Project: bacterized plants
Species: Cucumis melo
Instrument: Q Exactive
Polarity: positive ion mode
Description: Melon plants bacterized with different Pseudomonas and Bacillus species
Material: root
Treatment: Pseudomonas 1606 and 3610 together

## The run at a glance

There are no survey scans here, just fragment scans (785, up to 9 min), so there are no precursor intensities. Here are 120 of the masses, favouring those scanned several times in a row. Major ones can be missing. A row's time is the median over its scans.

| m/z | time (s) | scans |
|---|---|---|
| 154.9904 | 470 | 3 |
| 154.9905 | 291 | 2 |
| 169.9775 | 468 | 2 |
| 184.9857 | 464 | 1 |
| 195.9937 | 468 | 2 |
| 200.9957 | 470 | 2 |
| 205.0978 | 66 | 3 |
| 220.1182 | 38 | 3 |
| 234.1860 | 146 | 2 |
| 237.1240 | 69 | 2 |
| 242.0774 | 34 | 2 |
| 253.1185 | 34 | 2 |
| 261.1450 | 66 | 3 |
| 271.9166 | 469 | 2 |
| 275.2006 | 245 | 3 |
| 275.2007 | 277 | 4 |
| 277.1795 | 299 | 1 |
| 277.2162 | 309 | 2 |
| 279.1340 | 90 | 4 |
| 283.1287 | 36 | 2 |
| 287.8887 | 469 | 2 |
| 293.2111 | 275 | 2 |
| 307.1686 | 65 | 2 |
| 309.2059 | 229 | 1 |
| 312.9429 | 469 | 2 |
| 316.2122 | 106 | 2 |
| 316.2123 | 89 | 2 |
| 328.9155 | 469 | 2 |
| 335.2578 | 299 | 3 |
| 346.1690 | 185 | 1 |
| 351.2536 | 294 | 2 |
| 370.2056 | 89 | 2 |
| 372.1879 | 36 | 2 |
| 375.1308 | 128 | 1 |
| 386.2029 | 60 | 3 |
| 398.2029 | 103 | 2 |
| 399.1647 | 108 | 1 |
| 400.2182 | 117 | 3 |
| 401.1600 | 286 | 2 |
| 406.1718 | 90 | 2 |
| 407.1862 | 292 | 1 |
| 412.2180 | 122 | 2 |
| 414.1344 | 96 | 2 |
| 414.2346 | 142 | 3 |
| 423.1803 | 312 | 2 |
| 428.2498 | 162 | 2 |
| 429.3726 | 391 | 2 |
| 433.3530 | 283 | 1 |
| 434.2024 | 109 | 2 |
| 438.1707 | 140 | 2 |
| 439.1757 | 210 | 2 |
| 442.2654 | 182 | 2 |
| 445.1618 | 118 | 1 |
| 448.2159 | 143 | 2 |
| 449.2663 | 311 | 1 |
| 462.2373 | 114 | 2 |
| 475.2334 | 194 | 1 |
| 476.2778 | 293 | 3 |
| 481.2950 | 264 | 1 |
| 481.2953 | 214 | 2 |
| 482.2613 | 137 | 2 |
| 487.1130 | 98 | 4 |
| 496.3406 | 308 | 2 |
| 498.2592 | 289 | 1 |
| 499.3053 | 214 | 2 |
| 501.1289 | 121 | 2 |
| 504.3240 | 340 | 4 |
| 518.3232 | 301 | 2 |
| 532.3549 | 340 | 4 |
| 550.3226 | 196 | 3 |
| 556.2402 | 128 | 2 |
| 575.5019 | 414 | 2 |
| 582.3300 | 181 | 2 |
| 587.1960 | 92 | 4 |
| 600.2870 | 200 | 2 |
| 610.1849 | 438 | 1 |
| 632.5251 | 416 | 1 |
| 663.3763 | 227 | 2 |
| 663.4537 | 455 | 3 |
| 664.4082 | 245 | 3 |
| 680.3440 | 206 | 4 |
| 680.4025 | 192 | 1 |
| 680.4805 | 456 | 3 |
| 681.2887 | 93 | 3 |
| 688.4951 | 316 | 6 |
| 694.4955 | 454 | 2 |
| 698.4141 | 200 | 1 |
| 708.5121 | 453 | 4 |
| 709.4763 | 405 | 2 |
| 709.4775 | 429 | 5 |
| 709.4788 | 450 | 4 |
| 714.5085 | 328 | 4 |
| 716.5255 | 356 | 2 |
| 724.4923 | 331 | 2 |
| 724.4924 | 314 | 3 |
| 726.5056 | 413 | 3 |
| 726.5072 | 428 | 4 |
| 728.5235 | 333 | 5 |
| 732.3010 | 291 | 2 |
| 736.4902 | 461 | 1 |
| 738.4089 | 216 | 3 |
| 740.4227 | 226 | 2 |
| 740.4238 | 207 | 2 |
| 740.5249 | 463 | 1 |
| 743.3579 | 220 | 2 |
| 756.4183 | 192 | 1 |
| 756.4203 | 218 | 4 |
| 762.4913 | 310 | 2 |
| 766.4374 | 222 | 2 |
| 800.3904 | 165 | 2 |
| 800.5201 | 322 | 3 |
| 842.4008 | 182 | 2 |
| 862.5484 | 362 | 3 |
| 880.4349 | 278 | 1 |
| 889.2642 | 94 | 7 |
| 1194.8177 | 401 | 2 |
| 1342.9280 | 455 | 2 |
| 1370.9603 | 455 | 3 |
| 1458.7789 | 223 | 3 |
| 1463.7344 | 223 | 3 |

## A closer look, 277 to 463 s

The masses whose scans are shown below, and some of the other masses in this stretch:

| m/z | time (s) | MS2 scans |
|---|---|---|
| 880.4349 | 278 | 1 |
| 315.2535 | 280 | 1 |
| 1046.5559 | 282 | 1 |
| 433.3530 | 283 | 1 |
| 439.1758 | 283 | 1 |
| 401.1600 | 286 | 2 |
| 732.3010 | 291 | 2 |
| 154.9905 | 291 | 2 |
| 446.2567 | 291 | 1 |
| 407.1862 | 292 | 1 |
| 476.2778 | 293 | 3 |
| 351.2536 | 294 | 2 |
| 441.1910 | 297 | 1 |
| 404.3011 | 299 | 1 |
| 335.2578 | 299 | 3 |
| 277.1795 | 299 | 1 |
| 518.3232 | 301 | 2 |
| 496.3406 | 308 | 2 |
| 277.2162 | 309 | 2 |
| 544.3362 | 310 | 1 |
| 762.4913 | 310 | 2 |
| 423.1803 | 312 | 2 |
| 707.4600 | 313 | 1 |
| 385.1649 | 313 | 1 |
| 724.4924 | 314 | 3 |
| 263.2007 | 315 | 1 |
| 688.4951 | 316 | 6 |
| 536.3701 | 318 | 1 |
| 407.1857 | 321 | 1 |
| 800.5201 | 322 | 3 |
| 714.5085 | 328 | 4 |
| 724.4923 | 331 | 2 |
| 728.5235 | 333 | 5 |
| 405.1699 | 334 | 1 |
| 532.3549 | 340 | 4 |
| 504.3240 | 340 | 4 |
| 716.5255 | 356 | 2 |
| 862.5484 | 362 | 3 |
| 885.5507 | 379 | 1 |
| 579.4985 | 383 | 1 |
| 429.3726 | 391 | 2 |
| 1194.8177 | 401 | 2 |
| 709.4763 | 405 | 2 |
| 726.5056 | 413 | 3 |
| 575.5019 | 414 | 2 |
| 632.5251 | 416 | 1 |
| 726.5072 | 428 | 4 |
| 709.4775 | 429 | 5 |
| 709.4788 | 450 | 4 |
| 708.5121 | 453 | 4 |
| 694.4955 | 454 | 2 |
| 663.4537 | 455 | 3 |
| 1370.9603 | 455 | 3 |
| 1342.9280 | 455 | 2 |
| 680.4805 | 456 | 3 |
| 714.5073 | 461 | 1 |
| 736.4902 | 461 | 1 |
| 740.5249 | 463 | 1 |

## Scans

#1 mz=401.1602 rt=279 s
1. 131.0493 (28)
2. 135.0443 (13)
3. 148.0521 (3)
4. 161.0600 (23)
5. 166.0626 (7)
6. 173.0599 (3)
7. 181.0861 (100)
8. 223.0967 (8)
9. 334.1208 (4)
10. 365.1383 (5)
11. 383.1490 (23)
Composition C22H25O7+; not identified further. Class: Furanoid lignans.
Peak formulas, by exact mass: 383.1490 C22H23O6+ | 365.1383 C22H21O5+ | 223.0967 C12H15O4+ | 181.0861 C10H13O3+ | 161.0600 C10H9O2+ | 135.0443 C8H7O2+ | 131.0493 C9H7O+

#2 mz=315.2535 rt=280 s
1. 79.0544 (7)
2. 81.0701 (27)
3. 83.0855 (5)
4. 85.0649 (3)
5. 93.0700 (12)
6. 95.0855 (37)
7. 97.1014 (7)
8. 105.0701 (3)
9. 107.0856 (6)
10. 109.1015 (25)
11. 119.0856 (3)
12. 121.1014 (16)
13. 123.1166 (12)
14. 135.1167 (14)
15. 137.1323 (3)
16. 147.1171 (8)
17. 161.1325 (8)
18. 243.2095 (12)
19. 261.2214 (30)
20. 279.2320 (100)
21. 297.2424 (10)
Ion C18H35O4+, likely [M+H]+ of C18H34O4; structure open.
Peak formulas, by exact mass: 297.2424 C18H33O3+ | 279.2320 C18H31O2+ | 261.2214 C18H29O+ | 161.1325 C12H17+ | 147.1171 C11H15+ | 135.1167 C10H15+ | 123.1166 C9H15+ | 121.1014 C9H13+ | 109.1015 C8H13+ | 107.0856 C8H11+ | 97.1014 C7H13+ | 95.0855 C7H11+ | 93.0700 C7H9+ | 83.0855 C6H11+ | 81.0701 C6H9+ | 79.0544 C6H7+
Possible structures for C18H34O4 [M+H]+ (probability): 18-hydroxy-(9,10)-epoxy-octadecanoate, O=C(O)CCCCCCCC1OC1CCCCCCCCO, p=10% | not listed, p=90%

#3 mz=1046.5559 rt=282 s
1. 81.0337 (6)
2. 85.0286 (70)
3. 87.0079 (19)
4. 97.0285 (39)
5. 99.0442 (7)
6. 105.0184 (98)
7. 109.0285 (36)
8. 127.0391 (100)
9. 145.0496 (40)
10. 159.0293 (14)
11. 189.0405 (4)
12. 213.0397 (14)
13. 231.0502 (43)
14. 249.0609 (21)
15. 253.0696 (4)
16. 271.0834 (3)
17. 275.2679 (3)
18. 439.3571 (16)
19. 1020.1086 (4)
Ion C51H84NO21+, likely [M+NH4]+ of C51H80O21; structure open.
Peak formulas, by exact mass: 439.3571 C30H47O2+ | 253.0696 C12H13O6+ | 249.0609 C9H13O8+ | 231.0502 C9H11O7+ | 213.0397 C9H9O6+ | 159.0293 C6H7O5+ | 145.0496 C6H9O4+ | 127.0391 C6H7O3+ | 109.0285 C6H5O2+ | 105.0184 C3H5O4+ | 99.0442 C5H7O2+ | 97.0285 C5H5O2+ | 87.0079 C3H3O3+ | 85.0286 C4H5O2+ | 81.0337 C5H5O+

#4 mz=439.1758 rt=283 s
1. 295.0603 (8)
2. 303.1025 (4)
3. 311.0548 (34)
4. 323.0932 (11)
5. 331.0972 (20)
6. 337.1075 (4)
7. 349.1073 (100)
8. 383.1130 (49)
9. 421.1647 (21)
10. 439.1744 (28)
Ion C25H27O7+, likely [M+H]+ of C25H26O7; structure open.
Peak formulas, by exact mass: 439.1744 C25H27O7+ precursor | 421.1647 C25H25O6+ | 383.1130 C21H19O7+ | 349.1073 C21H17O5+ | 337.1075 C20H17O5+ | 311.0548 C17H11O6+ | 303.1025 C20H15O3+ | 295.0603 C17H11O5+

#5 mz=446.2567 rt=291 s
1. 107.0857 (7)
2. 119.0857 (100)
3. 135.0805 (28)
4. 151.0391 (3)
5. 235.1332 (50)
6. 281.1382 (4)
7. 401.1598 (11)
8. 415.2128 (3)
Ion C25H36NO6+, likely [M+NH4]+ of C25H32O6; structure open.
Peak formulas, by exact mass: 235.1332 C14H19O3+ | 135.0805 C9H11O+ | 119.0857 C9H11+ | 107.0857 C8H11+
Possible structures for C25H32O6 [M+NH4]+ (probability): Cc1ccc(C2OC(C(O)CO)C3OC(c4ccc(C)c(C)c4)OC(C)C3O2)cc1C, p=13% | Cc1ccc(C2OC3COC(c4ccc(C(C)C)cc4)OC3C(C(O)CO)O2)cc1C, p=9% | Cc1ccc(C2OCC3OC(c4ccc(C(C)C)cc4)OC(C(O)CO)C3O2)cc1C, p=5% | not listed, p=73%

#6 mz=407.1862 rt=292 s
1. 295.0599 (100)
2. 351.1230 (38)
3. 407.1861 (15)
Ion C25H27O5+, likely [M+H]+ of C25H26O5; structure open.
Peak formulas, by exact mass: 407.1861 C25H27O5+ precursor | 351.1230 C21H19O5+ | 295.0599 C17H11O5+

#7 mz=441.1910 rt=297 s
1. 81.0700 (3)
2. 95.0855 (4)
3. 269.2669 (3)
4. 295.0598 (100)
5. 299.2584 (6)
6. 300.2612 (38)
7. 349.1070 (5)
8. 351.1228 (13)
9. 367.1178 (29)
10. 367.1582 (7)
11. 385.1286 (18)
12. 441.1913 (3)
Composition C25H29O7+; not identified further.
Peak formulas, by exact mass: 441.1913 C25H29O7+ precursor | 385.1286 C21H21O7+ | 367.1178 C21H19O6+ | 351.1228 C21H19O5+ | 295.0598 C17H11O5+

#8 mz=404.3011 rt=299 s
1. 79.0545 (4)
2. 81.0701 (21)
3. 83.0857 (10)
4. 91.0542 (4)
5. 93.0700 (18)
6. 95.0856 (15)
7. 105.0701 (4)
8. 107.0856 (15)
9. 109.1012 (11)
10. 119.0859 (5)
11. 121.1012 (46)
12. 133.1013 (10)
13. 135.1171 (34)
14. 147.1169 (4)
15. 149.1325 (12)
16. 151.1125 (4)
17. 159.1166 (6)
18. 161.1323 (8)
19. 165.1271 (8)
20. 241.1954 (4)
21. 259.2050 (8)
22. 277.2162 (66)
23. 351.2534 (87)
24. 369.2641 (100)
Ion C21H42NO6+, likely [M+NH4]+ of C21H38O6; structure open.
Peak formulas, by exact mass: 369.2641 C21H37O5+ | 351.2534 C21H35O4+ | 277.2162 C18H29O2+ | 259.2050 C18H27O+ | 241.1954 C18H25+ | 165.1271 C11H17O+ | 161.1323 C12H17+ | 159.1166 C12H15+ | 149.1325 C11H17+ | 147.1169 C11H15+ | 135.1171 C10H15+ | 133.1013 C10H13+ | 121.1012 C9H13+ | 119.0859 C9H11+ | 109.1012 C8H13+ | 107.0856 C8H11+ | 105.0701 C8H9+ | 95.0856 C7H11+ | 93.0700 C7H9+ | 91.0542 C7H7+ | 83.0857 C6H11+ | 81.0701 C6H9+

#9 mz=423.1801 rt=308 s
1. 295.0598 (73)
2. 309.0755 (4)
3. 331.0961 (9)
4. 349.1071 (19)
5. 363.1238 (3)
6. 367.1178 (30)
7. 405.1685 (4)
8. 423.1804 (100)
Tentatively CC(C)=CCc1c2c(c3occ(-c4ccc(O)cc4)c(=O)c3c1O)CC(C(C)(C)O)O2 or a related isomer (C25H26O6, [M+H]+). Class: Isoflavonoids.
Peak formulas, by exact mass: 423.1804 C25H27O6+ precursor | 405.1685 C25H25O5+ | 367.1178 C21H19O6+ | 363.1238 C22H19O5+ | 349.1071 C21H17O5+ | 309.0755 C18H13O5+ | 295.0598 C17H11O5+

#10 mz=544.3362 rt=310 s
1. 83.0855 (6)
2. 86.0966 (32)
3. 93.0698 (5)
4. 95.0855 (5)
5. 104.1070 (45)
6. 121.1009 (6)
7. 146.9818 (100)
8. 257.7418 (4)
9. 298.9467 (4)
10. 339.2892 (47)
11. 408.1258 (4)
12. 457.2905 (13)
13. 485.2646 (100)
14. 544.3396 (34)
Ion C26H52NNaO7P+, likely [M+Na]+ of C26H52NO7P; structure open.
Peak formulas, by exact mass: 544.3396 C26H52NNaO7P+ precursor | 485.2646 C23H43NaO7P+ | 339.2892 C21H39O3+ | 146.9818 C2H5NaO4P+ | 121.1009 C9H13+ | 104.1070 C5H14NO+ | 95.0855 C7H11+ | 93.0698 C7H9+ | 86.0966 C5H12N+ | 83.0855 C6H11+

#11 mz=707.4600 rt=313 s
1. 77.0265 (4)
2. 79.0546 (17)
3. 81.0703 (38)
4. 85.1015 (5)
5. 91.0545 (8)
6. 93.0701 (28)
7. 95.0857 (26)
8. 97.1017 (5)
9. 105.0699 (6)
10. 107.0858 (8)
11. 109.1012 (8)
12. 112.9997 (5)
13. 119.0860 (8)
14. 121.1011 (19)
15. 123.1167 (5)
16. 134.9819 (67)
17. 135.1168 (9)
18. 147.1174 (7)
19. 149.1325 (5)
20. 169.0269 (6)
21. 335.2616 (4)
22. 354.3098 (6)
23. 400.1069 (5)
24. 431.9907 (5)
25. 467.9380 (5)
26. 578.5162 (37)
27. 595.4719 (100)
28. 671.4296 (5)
Ion C38H69NaO8P+, likely [M+Na]+ of C38H69O8P; structure open.
Peak formulas, by exact mass: 149.1325 C11H17+ | 147.1174 C11H15+ | 135.1168 C10H15+ | 134.9819 CH5NaO4P+ | 123.1167 C9H15+ | 121.1011 C9H13+ | 119.0860 C9H11+ | 109.1012 C8H13+ | 107.0858 C8H11+ | 105.0699 C8H9+ | 97.1017 C7H13+ | 95.0857 C7H11+ | 93.0701 C7H9+ | 91.0545 C7H7+ | 85.1015 C6H13+ | 81.0703 C6H9+ | 79.0546 C6H7+

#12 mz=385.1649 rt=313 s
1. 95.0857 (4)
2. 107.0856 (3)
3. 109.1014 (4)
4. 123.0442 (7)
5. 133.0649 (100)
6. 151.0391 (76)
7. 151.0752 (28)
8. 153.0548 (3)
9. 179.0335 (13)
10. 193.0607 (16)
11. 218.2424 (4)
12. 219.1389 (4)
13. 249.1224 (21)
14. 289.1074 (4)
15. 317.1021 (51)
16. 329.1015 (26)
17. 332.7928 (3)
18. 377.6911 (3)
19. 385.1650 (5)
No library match. No formula scored well. Neutral losses: C4H8 to 329.1015, C5H8 to 317.1021. By mass alone: 123.0442 C7H7O2+.

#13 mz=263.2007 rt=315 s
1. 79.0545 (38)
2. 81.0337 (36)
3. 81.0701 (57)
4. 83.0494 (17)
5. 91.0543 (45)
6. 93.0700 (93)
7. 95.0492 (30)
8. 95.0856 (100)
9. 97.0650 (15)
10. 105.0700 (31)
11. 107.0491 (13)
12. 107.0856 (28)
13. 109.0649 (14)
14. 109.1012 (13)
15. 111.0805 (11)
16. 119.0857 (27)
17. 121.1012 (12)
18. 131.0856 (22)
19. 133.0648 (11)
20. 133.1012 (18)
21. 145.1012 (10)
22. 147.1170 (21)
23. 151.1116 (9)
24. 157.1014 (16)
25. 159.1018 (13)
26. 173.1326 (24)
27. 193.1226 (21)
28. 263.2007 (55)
Composition C17H27O2+; not identified further.
Peak formulas, by exact mass: 263.2007 C17H27O2+ precursor | 193.1226 C12H17O2+ | 173.1326 C13H17+ | 151.1116 C10H15O+ | 147.1170 C11H15+ | 145.1012 C11H13+ | 133.1012 C10H13+ | 133.0648 C9H9O+ | 131.0856 C10H11+ | 121.1012 C9H13+ | 119.0857 C9H11+ | 111.0805 C7H11O+ | 109.1012 C8H13+ | 109.0649 C7H9O+ | 107.0856 C8H11+ | 107.0491 C7H7O+ | 105.0700 C8H9+ | 97.0650 C6H9O+ | 95.0856 C7H11+ | 95.0492 C6H7O+ | 93.0700 C7H9+ | 91.0543 C7H7+ | 83.0494 C5H7O+ | 81.0701 C6H9+ | 81.0337 C5H5O+ | 79.0545 C6H7+

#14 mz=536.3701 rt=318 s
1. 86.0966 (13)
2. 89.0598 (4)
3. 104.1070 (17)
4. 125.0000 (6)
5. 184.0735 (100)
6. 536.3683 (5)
LPC 19:1, C27H54NO7P, [M+H]+; lysophosphatidylcholine by its class-specific fragments.
Peak formulas, by exact mass: 536.3683 C27H55NO7P+ precursor | 184.0735 C5H15NO4P+ | 125.0000 C2H6O4P+ | 104.1070 C5H14NO+ | 86.0966 C5H12N+

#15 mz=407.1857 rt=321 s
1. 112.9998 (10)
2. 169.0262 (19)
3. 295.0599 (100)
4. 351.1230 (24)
Ion C25H27O5+, likely [M+H]+ of C25H26O5; structure open.
Peak formulas, by exact mass: 351.1230 C21H19O5+ | 295.0599 C17H11O5+
Possible structures for C25H26O5 [M+H]+ (probability): 6,8-diprenylgenistein, CC(C)=CCc1c(O)c(CC=C(C)C)c2occ(-c3ccc(O)cc3)c(=O)c2c1O, p=38% | CC(C)=CCc1c(O)c(CC=C(C)C)c2oc(-c3ccccc3)c(O)c(=O)c2c1O, p=8% | Gancaonin Q, CC(C)=CCc1cc(-c2cc(=O)c3c(O)c(CC=C(C)C)c(O)cc3o2)ccc1O, p=3% | not listed, p=51%

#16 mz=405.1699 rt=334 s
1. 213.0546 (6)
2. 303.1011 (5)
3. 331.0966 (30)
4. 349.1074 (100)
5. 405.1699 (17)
[M+H]+ of C25H24O5: osajin, CC(C)=CCc1c2c(c3occ(-c4ccc(O)cc4)c(=O)c3c1O)C=CC(C)(C)O2, or an isomer much like it. Class: Isoflavonoids.
Peak formulas, by exact mass: 405.1699 C25H25O5+ precursor | 349.1074 C21H17O5+ | 331.0966 C21H15O4+ | 303.1011 C20H15O3+ | 213.0546 C13H9O3+
Possible structures for C25H24O5 [M+H]+ (probability): osajin, CC(C)=CCc1c2c(c3occ(-c4ccc(O)cc4)c(=O)c3c1O)C=CC(C)(C)O2, p=46% | Warangalone, CC(C)=CCc1c2c(c(O)c3c(=O)c(-c4ccc(O)cc4)coc13)C=CC(C)(C)O2, p=3% | not listed, p=51%

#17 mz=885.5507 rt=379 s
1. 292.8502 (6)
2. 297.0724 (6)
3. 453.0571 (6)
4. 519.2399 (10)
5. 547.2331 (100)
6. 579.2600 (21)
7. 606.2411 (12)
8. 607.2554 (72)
Tentatively Pheophytin-b, C=Cc1c(C)c2cc3nc(c4c5[nH]c(cc6nc(cc1[nH]2)C(C=O)=C6CC)c(C)c5C(=O)C4C(=O)OC)C(CCC(=O)OCC=C(C)CCCC(C)CCCC(C)CCCC(C)C)C3C or a related isomer (C55H72N4O6, [M+H]+).
Peak formulas, by exact mass: 607.2554 C35H35N4O6+ | 579.2600 C34H35N4O5+ | 547.2331 C33H31N4O4+ | 519.2399 C32H31N4O3+

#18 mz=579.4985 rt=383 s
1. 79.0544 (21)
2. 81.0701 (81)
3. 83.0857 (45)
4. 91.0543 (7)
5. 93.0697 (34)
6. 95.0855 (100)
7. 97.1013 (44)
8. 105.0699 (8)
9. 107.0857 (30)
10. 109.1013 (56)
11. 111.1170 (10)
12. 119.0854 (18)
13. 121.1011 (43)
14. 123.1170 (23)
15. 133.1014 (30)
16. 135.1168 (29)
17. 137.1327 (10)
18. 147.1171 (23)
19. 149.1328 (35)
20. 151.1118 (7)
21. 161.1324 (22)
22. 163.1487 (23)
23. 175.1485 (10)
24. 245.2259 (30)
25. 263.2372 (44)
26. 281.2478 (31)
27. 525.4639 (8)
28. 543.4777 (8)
Composition C36H67O5+; not identified further. This ion alone may not settle the call.
Peak formulas, by exact mass: 543.4777 C36H63O3+ | 281.2478 C18H33O2+ | 263.2372 C18H31O+ | 245.2259 C18H29+ | 175.1485 C13H19+ | 163.1487 C12H19+ | 161.1324 C12H17+ | 151.1118 C10H15O+ | 149.1328 C11H17+ | 147.1171 C11H15+ | 137.1327 C10H17+ | 135.1168 C10H15+ | 133.1014 C10H13+ | 123.1170 C9H15+ | 121.1011 C9H13+ | 119.0854 C9H11+ | 111.1170 C8H15+ | 109.1013 C8H13+ | 107.0857 C8H11+ | 105.0699 C8H9+ | 97.1013 C7H13+ | 95.0855 C7H11+ | 93.0697 C7H9+ | 91.0543 C7H7+ | 83.0857 C6H11+ | 81.0701 C6H9+ | 79.0544 C6H7+

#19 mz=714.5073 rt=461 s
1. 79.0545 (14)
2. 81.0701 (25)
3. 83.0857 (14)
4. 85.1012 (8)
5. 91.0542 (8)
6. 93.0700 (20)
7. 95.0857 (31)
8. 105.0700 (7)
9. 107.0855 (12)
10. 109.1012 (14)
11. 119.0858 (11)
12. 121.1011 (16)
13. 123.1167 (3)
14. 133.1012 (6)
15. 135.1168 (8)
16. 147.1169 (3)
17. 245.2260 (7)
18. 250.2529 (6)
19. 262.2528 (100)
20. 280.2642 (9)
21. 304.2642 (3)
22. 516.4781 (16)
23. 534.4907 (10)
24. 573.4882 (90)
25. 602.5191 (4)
PE 34:3, C39H72NO8P, [M+H]+; phosphatidylethanolamine by its class-specific fragments.
Peak formulas, by exact mass: 573.4882 C37H65O4+ | 534.4907 C34H64NO3+ | 516.4781 C34H62NO2+ | 280.2642 C18H34NO+ | 262.2528 C18H32N+ | 250.2529 C17H32N+ | 245.2260 C18H29+ | 135.1168 C10H15+ | 133.1012 C10H13+ | 121.1011 C9H13+ | 119.0858 C9H11+ | 109.1012 C8H13+ | 107.0855 C8H11+ | 105.0700 C8H9+ | 95.0857 C7H11+ | 93.0700 C7H9+ | 91.0542 C7H7+ | 85.1012 C6H13+ | 83.0857 C6H11+ | 81.0701 C6H9+ | 79.0545 C6H7+

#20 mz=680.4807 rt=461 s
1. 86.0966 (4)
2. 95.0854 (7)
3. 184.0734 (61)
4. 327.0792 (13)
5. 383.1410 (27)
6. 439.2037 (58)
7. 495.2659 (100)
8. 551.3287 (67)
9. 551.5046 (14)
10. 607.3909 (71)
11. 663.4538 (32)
Composition C42H67NO4P+; not identified further.
Peak formulas, by exact mass: 663.4538 C42H64O4P+ | 607.3909 C38H56O4P+ | 551.5046 C38H65NO+• | 551.3287 C34H48O4P+ | 495.2659 C30H40O4P+ | 439.2037 C26H32O4P+ | 383.1410 C22H24O4P+ | 184.0734 C5H15NO4P+ | 95.0854 C7H11+

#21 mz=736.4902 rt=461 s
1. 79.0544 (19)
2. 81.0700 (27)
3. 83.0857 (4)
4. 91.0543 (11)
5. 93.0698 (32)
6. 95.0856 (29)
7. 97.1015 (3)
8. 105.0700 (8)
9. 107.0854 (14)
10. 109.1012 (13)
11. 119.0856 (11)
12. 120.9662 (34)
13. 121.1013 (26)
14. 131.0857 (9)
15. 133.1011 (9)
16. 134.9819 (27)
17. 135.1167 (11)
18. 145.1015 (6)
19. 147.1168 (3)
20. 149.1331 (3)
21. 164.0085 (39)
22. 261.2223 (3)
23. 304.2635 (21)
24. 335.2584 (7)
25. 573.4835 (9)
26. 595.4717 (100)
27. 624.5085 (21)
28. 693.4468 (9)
Appears at about the same time as scan 19, and together they fit one molecule, C39H72NO8P, as [M+H]+ there and [M+Na]+ here. Without that clue: Ion C41H71NO8P+, likely [M+H]+ of C41H70NO8P; structure open. Class: Glycerophospholipids.
Peak formulas, by exact mass: 693.4468 C39H66O8P+ | 595.4717 C39H63O4+ | 335.2584 C21H35O3+ | 304.2635 C20H34NO+ | 145.1015 C11H13+ | 135.1167 C10H15+ | 133.1011 C10H13+ | 131.0857 C10H11+ | 121.1013 C9H13+ | 119.0856 C9H11+ | 109.1012 C8H13+ | 107.0854 C8H11+ | 105.0700 C8H9+ | 95.0856 C7H11+ | 93.0698 C7H9+ | 91.0543 C7H7+ | 83.0857 C6H11+ | 81.0700 C6H9+ | 79.0544 C6H7+

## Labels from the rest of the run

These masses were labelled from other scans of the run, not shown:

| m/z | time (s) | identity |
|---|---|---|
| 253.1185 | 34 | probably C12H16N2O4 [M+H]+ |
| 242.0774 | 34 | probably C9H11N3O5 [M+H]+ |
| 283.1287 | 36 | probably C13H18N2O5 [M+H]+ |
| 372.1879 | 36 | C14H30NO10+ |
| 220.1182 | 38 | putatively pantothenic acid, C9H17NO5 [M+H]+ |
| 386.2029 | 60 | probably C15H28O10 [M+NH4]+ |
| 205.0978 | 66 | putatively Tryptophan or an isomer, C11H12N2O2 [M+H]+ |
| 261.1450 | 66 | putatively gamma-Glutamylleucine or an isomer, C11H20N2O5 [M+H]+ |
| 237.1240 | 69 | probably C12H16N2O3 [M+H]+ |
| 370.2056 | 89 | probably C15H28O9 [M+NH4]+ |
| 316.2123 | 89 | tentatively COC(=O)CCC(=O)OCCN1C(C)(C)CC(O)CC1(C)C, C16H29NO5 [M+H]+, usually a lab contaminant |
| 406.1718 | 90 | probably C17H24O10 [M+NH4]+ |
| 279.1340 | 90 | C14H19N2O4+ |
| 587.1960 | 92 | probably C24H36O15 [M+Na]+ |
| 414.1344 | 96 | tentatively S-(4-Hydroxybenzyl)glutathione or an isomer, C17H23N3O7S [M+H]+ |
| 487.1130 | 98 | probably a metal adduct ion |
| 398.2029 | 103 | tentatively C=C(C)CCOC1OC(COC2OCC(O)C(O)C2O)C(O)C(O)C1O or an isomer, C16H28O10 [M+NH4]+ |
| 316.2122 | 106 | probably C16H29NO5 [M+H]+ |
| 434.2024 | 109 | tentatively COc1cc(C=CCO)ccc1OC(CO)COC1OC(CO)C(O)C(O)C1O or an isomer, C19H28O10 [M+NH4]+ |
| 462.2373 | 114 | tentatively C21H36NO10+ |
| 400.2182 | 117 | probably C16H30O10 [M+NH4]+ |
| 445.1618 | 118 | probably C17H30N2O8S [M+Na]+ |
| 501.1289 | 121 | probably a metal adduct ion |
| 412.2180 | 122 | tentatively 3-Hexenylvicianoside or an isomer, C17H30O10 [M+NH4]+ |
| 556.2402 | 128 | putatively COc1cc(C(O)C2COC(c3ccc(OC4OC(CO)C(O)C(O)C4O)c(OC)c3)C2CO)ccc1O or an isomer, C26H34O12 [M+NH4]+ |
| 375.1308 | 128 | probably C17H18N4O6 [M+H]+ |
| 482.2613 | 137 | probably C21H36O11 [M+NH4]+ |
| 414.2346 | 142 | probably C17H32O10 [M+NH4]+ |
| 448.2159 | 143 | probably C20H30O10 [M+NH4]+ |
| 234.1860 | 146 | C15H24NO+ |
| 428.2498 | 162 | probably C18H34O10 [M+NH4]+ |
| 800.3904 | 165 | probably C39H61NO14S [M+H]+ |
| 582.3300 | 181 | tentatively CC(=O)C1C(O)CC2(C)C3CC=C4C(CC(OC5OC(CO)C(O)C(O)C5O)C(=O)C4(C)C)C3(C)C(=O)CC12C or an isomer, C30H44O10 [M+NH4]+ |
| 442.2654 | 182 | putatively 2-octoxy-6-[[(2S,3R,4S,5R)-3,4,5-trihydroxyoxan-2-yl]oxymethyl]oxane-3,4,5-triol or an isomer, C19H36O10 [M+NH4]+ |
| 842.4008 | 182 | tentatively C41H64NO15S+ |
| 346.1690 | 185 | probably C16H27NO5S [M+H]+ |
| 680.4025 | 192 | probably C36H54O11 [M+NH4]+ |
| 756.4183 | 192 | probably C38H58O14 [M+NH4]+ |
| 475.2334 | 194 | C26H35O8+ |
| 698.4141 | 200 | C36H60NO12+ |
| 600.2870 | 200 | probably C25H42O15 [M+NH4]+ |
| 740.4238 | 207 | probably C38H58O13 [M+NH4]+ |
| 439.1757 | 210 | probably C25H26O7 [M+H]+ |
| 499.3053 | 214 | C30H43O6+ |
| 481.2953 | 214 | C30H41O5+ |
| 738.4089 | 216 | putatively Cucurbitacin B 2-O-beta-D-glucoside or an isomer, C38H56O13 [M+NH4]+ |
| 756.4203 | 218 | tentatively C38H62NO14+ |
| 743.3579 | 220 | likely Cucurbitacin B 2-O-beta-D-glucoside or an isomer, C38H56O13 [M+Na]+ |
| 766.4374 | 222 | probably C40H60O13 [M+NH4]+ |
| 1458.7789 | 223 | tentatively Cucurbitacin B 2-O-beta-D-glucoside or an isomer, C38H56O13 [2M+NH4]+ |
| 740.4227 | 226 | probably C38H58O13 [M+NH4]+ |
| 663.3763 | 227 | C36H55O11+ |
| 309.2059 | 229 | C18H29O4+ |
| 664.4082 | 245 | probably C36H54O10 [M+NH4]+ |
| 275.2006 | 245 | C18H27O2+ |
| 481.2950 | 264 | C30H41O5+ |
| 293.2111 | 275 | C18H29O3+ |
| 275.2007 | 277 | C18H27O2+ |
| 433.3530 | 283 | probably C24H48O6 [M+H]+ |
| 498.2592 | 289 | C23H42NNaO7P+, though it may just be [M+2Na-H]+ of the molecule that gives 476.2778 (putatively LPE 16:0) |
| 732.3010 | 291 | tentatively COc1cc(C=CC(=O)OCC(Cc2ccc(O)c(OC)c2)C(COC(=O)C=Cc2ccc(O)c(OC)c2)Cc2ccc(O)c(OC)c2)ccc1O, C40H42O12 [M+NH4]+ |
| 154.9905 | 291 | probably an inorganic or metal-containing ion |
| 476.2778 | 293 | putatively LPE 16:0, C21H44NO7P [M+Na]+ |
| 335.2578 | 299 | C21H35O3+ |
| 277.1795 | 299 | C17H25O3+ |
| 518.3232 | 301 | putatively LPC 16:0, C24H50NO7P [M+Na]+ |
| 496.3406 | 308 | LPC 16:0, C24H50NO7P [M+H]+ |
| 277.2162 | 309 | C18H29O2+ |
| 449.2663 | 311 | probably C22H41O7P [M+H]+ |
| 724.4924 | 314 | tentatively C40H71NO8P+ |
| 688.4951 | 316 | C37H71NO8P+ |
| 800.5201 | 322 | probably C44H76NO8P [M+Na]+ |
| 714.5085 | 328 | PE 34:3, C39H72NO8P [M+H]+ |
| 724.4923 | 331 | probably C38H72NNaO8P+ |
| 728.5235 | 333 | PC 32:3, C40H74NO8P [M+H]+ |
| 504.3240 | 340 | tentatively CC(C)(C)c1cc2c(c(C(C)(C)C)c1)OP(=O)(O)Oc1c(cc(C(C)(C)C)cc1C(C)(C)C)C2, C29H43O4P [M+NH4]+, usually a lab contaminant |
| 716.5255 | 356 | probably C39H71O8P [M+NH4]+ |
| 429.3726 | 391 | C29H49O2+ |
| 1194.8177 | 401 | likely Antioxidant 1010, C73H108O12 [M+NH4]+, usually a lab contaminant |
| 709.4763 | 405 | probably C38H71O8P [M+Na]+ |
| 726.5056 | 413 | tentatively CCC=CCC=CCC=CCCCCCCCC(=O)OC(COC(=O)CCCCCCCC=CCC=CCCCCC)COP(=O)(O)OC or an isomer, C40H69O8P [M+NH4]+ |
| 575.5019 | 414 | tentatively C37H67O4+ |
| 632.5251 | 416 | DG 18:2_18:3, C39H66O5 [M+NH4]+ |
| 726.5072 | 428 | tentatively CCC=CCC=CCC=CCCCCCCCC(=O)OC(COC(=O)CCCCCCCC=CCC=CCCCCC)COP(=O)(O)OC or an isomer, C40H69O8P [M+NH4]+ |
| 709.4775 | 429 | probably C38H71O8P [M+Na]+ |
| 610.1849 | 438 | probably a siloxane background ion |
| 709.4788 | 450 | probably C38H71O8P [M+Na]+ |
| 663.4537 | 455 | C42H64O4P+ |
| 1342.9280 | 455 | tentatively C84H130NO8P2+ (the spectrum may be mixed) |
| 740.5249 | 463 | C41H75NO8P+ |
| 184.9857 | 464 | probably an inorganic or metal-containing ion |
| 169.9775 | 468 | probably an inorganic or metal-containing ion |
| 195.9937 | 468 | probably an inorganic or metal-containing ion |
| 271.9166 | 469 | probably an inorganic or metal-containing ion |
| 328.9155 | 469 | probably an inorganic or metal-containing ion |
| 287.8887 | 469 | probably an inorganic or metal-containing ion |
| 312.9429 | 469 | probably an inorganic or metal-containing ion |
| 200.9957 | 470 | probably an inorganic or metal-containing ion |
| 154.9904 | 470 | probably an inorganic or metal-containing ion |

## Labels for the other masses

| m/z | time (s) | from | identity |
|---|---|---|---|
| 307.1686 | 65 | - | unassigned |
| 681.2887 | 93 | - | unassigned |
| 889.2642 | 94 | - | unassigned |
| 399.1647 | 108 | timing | probably [M+H-H2O]+ of the molecule that gives 434.2024 (tentatively COc1cc(C=CCO)ccc1OC(CO)COC1OC(CO)C(O)C(O)C1O or an isomer) |
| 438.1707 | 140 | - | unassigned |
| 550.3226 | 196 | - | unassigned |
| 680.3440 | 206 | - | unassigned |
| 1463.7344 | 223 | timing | probably [2M+Na]+ of the molecule that gives 1458.7789 (tentatively Cucurbitacin B 2-O-beta-D-glucoside or an isomer) |
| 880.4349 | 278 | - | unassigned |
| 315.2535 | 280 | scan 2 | probably C18H34O4 [M+H]+ |
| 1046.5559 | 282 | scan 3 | probably C51H80O21 [M+NH4]+ |
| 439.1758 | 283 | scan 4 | probably C25H26O7 [M+H]+ |
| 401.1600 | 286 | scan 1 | C22H25O7+ |
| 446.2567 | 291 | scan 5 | probably C25H32O6 [M+NH4]+ |
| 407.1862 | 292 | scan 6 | probably C25H26O5 [M+H]+ |
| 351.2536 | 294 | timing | probably [M+H-2H2O]+ of the molecule that gives 404.3011 (C21H38O6) |
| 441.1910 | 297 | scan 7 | C25H29O7+ |
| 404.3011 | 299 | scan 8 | probably C21H38O6 [M+NH4]+ |
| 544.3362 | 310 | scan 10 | probably C26H52NO7P [M+Na]+ |
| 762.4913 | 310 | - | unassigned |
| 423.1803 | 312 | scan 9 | tentatively CC(C)=CCc1c2c(c3occ(-c4ccc(O)cc4)c(=O)c3c1O)CC(C(C)(C)O)O2 or an isomer, C25H26O6 [M+H]+ |
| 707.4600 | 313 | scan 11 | probably C38H69O8P [M+Na]+ |
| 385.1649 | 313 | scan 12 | unassigned |
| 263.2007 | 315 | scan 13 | C17H27O2+ |
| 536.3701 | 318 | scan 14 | LPC 19:1, C27H54NO7P [M+H]+ |
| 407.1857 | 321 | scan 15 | probably C25H26O5 [M+H]+ |
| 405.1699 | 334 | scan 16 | osajin or an isomer, C25H24O5 [M+H]+ |
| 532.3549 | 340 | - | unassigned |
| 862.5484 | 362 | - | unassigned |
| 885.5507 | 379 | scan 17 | tentatively Pheophytin-b or an isomer, C55H72N4O6 [M+H]+ |
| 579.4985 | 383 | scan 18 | probably C36H67O5+ |
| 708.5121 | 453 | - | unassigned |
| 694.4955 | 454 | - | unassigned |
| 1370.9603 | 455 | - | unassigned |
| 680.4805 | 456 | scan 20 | C42H67NO4P+ |
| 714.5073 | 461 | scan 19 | PE 34:3, C39H72NO8P [M+H]+ |
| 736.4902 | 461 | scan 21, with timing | probably C41H70NO8P [M+H]+, though it may just be [M+Na]+ of the molecule that gives 714.5073 (PE 34:3) |

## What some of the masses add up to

- At 109 s, 2 masses probably come from one molecule, tentatively COc1cc(C=CCO)ccc1OC(CO)COC1OC(CO)C(O)C(O)C1O or an isomer (C19H28O10): 434.2024 [M+NH4]+ and 399.1647 [M+H-H2O]+.
- At 223 s, 2 masses probably come from one molecule, tentatively Cucurbitacin B 2-O-beta-D-glucoside or an isomer (C38H56O13): 1458.7789 [2M+NH4]+ and 1463.7344 [2M+Na]+.
- At 299 s, 2 masses probably come from one molecule, C21H38O6: 404.3011 [M+NH4]+ and 351.2536 [M+H-2H2O]+.